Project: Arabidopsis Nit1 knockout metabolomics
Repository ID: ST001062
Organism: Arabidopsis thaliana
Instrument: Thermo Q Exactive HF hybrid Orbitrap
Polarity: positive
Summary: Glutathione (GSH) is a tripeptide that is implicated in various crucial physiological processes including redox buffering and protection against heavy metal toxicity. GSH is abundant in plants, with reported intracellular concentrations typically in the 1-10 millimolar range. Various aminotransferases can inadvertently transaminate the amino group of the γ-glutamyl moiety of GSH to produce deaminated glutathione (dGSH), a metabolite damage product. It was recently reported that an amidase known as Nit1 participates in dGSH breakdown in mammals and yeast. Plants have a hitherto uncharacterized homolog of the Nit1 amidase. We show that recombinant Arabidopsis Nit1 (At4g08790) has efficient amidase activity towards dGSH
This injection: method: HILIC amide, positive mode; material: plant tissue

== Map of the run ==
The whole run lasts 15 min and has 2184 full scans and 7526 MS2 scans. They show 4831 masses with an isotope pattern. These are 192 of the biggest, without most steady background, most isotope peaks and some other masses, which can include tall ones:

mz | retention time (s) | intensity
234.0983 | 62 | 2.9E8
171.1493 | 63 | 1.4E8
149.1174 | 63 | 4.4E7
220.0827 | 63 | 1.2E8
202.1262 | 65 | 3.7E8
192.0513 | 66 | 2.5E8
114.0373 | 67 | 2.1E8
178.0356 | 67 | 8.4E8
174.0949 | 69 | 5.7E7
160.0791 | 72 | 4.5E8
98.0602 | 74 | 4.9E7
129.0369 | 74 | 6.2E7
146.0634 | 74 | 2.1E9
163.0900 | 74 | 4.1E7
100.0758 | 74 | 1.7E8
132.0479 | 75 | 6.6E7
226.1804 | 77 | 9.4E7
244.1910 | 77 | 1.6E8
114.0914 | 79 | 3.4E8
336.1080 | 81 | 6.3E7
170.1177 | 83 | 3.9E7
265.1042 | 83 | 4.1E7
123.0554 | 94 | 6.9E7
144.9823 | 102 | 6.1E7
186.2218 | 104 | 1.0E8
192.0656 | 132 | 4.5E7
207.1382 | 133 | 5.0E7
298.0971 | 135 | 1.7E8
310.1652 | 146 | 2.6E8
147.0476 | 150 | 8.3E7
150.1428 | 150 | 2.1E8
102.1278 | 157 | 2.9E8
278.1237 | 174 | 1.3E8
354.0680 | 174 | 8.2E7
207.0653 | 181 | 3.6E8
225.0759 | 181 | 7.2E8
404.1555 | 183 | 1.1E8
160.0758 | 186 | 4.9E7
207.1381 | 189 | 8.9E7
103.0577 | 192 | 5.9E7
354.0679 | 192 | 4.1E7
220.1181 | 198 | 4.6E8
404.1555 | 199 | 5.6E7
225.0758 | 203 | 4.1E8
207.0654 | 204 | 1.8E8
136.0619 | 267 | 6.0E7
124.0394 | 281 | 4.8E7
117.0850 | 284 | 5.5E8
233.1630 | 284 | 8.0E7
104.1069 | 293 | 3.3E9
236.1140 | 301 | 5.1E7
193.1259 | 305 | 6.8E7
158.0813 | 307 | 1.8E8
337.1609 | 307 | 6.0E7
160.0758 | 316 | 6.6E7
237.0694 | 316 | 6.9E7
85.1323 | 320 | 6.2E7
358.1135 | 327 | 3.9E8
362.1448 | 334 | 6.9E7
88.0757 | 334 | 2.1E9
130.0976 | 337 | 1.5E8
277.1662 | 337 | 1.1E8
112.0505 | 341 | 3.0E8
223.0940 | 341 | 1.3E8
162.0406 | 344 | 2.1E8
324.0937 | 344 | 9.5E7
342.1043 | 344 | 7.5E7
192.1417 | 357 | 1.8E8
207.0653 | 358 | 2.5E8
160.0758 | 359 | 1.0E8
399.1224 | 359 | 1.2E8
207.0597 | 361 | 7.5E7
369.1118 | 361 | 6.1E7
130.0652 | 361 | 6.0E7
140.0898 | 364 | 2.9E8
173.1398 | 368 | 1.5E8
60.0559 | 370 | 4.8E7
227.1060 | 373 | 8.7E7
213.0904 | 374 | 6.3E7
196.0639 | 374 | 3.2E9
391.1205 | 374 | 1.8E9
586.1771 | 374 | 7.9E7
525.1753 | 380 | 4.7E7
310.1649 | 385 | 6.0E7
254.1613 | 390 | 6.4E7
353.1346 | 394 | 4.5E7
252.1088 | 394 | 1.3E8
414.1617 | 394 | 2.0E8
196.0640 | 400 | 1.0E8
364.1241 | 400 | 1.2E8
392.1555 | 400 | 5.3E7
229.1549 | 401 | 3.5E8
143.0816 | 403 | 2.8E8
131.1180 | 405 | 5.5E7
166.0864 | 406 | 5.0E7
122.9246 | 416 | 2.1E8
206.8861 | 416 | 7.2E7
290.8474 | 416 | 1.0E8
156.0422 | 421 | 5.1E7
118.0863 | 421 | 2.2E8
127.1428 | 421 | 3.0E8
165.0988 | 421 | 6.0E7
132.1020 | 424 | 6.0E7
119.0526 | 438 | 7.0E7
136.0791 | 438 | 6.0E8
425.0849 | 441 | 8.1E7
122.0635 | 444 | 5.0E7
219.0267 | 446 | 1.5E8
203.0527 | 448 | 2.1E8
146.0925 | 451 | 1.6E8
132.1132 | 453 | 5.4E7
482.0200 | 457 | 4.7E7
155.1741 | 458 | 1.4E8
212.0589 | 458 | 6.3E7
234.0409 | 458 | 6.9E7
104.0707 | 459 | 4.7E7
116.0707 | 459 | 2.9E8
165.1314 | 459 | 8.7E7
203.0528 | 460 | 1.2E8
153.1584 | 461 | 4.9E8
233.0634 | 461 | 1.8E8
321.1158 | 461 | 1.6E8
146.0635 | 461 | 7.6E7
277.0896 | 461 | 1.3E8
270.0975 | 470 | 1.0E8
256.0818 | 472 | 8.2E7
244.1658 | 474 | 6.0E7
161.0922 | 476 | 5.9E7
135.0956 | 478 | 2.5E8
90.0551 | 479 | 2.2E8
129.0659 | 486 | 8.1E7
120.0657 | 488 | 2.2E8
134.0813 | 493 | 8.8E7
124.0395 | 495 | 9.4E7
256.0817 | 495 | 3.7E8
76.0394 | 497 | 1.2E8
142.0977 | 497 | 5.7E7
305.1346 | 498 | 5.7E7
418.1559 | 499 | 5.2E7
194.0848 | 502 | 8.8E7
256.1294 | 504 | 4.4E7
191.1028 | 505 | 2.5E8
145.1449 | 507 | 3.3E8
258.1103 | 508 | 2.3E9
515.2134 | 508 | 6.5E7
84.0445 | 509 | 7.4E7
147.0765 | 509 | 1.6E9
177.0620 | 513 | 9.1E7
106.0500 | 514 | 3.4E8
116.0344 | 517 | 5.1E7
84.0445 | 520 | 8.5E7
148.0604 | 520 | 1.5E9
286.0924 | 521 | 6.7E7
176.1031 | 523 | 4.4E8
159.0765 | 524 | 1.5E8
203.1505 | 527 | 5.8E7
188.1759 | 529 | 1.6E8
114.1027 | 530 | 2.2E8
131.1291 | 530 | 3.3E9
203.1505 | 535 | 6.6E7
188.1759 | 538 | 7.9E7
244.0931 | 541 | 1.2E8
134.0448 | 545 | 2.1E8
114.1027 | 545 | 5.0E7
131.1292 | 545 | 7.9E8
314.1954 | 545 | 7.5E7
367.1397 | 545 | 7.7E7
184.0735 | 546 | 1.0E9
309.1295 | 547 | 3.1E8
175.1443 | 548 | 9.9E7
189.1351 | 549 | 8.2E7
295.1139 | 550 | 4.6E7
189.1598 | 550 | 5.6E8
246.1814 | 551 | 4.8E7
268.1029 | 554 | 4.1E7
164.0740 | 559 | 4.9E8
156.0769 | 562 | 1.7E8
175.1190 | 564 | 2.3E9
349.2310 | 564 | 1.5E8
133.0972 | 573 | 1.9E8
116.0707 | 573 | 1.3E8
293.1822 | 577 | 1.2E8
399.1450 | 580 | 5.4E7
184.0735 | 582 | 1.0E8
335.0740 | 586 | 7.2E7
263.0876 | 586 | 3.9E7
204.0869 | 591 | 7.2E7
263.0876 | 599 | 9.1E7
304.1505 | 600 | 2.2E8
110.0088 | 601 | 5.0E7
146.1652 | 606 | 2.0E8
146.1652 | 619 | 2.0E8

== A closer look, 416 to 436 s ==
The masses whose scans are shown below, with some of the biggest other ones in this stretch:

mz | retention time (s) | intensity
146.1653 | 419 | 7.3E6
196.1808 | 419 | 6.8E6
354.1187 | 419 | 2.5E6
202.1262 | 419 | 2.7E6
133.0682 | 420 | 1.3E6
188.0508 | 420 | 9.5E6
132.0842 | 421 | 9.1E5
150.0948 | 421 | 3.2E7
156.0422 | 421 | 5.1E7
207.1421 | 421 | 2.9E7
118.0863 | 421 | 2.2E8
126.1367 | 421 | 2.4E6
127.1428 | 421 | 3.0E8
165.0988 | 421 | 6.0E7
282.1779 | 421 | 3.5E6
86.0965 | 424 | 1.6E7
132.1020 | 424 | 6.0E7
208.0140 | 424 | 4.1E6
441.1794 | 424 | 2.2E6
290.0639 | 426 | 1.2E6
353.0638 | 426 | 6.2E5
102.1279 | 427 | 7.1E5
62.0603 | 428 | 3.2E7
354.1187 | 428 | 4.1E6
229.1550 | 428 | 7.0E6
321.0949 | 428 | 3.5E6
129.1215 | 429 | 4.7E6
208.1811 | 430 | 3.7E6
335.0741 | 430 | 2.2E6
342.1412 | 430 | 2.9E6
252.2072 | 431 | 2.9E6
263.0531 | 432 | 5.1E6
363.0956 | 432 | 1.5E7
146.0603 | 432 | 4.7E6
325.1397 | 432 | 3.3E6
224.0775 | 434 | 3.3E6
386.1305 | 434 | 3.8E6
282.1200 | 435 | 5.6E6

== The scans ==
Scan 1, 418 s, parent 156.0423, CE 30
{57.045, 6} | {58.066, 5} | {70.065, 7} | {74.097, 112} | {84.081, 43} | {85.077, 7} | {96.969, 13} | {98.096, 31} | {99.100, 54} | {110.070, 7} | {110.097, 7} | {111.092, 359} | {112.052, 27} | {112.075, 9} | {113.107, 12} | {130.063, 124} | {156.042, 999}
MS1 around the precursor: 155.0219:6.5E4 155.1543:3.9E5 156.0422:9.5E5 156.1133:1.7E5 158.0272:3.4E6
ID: Ion formula probably C5H11KNO2+. This spectrum alone may not be enough to confirm it.

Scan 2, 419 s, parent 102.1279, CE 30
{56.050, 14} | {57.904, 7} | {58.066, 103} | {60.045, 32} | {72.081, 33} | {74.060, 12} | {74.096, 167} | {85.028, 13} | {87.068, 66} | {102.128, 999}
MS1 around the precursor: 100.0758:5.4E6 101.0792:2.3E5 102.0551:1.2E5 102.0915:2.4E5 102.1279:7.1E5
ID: Likely formula C6H15N ([M+H]+, ion C6H16N+). (p = 0.89). Class: Organonitrogen compounds.
Ranked candidates for C6H15N [M+H]+:
  Triethylamine, CCN(CC)CC (44%)
  other (56%)
Annotated peaks:
  58.066 C3H8N+ loss of C3H8
  72.081 C4H10N+ loss of C2H6
  74.096 C4H12N+ loss of C2H4
  102.128 C6H16N+ (precursor)

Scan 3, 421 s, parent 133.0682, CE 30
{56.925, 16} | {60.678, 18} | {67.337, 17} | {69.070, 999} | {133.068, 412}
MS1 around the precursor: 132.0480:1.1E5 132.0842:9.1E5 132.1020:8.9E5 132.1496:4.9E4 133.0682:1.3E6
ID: Likely formula C6H12OS ([M+H]+, ion C6H13OS+). This scan alone may not settle the call. (p = 0.84).
Annotated peaks:
  69.070 C5H9+ loss of CH4OS
  133.068 C6H13OS+ (precursor)

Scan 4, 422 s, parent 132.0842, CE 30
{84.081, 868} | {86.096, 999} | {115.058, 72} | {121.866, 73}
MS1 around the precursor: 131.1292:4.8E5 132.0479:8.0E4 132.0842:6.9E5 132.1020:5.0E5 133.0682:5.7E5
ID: Likely formula C6H13NS ([M+H]+, ion C6H14NS+). (p = 0.85).
Annotated peaks:
  84.081 C5H10N+ loss of CH4S
  86.096 C5H12N+ loss of CH2S
  115.058 C6H11S+ loss of NH3

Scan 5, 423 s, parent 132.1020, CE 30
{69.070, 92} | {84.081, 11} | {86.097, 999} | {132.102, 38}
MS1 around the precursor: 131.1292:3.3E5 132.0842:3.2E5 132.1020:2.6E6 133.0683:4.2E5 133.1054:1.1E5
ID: Likely formula C6H13NO2 ([M+H]+, ion C6H14NO2+). (p = 0.86). Class: Carboxylic acids and derivatives.
Ranked candidates for C6H13NO2 [M+H]+:
  Leucine, CC(C)CC(N)C(=O)O (36%)
  Isoleucine, CCC(C)C(N)C(=O)O (6%)
  other (58%)
Annotated peaks:
  69.070 C5H9+ loss of CH5NO2
  86.097 C5H12N+ loss of CH2O2
  132.102 C6H14NO2+ (precursor)

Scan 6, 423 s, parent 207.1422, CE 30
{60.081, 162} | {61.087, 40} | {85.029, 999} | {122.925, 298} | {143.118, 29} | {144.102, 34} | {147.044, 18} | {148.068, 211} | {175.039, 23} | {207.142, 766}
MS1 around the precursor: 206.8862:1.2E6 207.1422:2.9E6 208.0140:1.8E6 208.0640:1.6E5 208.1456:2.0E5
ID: Precursor loses C3H9N to 148.068.

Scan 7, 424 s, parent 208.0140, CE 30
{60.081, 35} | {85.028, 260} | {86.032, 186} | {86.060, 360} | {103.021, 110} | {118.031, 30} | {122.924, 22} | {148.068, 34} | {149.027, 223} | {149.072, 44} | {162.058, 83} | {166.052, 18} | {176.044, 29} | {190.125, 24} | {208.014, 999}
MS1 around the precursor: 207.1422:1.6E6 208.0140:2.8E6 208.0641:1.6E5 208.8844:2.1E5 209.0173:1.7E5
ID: Unknown.

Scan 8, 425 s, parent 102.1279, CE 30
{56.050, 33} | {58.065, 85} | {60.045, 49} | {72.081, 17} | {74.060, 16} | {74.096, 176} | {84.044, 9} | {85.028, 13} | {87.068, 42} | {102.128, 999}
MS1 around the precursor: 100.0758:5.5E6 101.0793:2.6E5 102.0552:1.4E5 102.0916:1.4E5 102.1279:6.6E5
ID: Tentatively Triethylamine, CCN(CC)CC (C6H15N, [M+H]+). (p = 0.69). Class: Organonitrogen compounds.
Ranked candidates for C6H15N [M+H]+:
  Triethylamine, CCN(CC)CC (69%)
  hexylamine, CCCCCCN (5%)
  other (26%)
Annotated peaks:
  58.065 C3H8N+ loss of C3H8
  72.081 C4H10N+ loss of C2H6
  74.096 C4H12N+ loss of C2H4
  102.128 C6H16N+ (precursor)

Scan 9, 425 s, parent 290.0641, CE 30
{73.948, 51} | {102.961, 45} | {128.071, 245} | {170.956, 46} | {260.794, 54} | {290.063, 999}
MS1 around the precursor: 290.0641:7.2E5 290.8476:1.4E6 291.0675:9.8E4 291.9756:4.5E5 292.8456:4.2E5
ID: Likely inorganic or metal-containing ion. (p = 0.65)

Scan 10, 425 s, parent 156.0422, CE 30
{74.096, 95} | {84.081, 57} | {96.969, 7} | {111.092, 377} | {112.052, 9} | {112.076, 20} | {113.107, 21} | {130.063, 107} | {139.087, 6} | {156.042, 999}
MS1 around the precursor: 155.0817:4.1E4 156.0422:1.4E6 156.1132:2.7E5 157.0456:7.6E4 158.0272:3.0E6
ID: Not annotated.

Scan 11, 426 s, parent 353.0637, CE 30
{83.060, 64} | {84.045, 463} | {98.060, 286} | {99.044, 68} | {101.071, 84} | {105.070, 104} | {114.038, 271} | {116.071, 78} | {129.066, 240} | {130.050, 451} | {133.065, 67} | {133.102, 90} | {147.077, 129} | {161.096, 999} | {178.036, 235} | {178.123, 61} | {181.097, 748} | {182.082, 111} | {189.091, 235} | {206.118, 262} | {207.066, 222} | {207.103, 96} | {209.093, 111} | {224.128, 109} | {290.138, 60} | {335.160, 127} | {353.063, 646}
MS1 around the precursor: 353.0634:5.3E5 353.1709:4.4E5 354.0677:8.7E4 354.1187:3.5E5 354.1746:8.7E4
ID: The ion is C14H18KO8+. Another ion of the same compound would help confirm this.

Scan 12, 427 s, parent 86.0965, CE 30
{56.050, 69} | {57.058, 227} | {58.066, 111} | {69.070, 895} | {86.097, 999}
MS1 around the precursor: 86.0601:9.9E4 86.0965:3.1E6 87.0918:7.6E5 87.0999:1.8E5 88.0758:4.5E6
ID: Appears at about the same time as scan 5, which has this ion among its fragments, so it may be a piece broken off in the ion source. Going by this scan only: Likely formula C5H11N ([M+H]+, ion C5H12N+). (p = 0.82).
Annotated peaks:
  56.050 C3H6N+ loss of C2H6
  58.066 C3H8N+ loss of C2H4
  69.070 C5H9+ loss of NH3
  86.097 C5H12N+ (precursor)

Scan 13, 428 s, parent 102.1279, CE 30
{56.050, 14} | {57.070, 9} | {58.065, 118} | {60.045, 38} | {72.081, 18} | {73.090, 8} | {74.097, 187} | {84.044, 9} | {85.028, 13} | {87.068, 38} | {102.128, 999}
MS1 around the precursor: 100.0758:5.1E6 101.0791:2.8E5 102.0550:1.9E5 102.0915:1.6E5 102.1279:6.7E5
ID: Ion formula probably C6H16N+. (p = 0.66). Class: Organonitrogen compounds.
Ranked candidates for C6H15N [M+H]+:
  Triethylamine, CCN(CC)CC (39%)
  other (61%)
Annotated peaks:
  57.070 C4H9+ loss of C2H7N
  58.065 C3H8N+ loss of C3H8
  72.081 C4H10N+ loss of C2H6
  74.097 C4H12N+ loss of C2H4
  102.128 C6H16N+ (precursor)

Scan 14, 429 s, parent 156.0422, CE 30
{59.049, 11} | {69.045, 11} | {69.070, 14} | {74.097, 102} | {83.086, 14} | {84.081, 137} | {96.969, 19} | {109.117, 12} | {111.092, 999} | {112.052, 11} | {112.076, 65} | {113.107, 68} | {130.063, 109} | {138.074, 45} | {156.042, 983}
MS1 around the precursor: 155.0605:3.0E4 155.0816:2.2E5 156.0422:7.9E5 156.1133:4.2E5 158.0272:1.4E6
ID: Not annotated.

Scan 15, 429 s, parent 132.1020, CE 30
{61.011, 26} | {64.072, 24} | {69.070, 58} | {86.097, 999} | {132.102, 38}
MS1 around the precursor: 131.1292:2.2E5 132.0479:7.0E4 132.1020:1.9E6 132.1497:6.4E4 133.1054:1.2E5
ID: Likely formula C6H13NO2 ([M+H]+, ion C6H14NO2+). (p = 0.86).
Annotated peaks:
  69.070 C5H9+ loss of CH5NO2
  86.097 C5H12N+ loss of CH2O2
  132.102 C6H14NO2+ (precursor)

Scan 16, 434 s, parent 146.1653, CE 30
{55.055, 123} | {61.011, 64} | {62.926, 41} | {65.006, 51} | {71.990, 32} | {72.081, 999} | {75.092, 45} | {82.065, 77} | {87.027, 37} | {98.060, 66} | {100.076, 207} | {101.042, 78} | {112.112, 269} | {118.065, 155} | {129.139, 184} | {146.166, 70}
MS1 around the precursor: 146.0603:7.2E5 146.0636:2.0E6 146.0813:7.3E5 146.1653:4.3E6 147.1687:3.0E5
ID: [M+H]+ of C7H19N3; probably spermidine, NCCCCNCCCN or a near isomer. (p = 0.90). Class: Organonitrogen compounds.
Ranked candidates for C7H19N3 [M+H]+:
  spermidine, NCCCCNCCCN (45%)
  other (55%)
Annotated peaks:
  55.055 C4H7+
  72.081 C4H10N+ loss of C3H10N2
  75.092 C3H11N2+ loss of C4H9N
  129.139 C7H17N2+ loss of NH3
  146.166 C7H20N3+ (precursor)

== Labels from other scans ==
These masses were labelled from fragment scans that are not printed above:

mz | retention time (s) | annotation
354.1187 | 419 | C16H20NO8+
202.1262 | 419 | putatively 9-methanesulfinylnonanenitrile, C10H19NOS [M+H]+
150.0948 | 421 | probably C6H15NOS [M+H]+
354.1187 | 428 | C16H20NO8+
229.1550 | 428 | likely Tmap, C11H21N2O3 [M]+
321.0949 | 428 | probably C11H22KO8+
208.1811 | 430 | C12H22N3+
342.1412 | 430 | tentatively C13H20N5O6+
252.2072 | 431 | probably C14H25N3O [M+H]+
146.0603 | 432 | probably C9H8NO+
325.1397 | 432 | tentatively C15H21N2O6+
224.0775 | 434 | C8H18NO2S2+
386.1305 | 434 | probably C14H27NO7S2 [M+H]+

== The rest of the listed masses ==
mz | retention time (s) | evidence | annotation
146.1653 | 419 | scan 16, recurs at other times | likely spermidine or an isomer, C7H19N3 [M+H]+ (perhaps background, or a peak's tail)
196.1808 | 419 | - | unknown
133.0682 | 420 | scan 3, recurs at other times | probably C6H12OS [M+H]+ (perhaps background, or a peak's tail)
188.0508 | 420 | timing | probably [M+K]+ of the molecule that gives 150.0948 (C6H15NOS)
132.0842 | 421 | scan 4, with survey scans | probably an isotope peak of 130.0863, and not the ion that its scan alone suggests
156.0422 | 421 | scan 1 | tentatively C5H11KNO2+
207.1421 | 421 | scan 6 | unknown
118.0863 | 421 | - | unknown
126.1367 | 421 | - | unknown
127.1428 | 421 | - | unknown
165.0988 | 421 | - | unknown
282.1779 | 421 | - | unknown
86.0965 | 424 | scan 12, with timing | C5H12N+, probably an in-source fragment of the molecule that gives 132.1020 (C6H13NO2)
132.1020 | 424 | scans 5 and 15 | probably C6H13NO2 [M+H]+
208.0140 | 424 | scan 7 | unknown
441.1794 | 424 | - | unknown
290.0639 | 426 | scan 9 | probably an inorganic or metal-containing ion
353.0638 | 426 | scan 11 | probably C14H18KO8+
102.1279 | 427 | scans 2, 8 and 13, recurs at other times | tentatively Triethylamine, C6H15N [M+H]+, usually a lab contaminant (perhaps background, or a peak's tail)
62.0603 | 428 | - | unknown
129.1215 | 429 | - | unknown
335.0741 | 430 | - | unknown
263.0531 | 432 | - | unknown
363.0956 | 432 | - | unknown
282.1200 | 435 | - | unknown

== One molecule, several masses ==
- At 421 s, 2 masses probably come from one molecule, C6H15NOS: 150.0948 [M+H]+ and 188.0508 [M+K]+.
- At 424 s, 2 masses probably come from one molecule, C6H13NO2: 132.1020 [M+H]+ and 86.0965 fragment.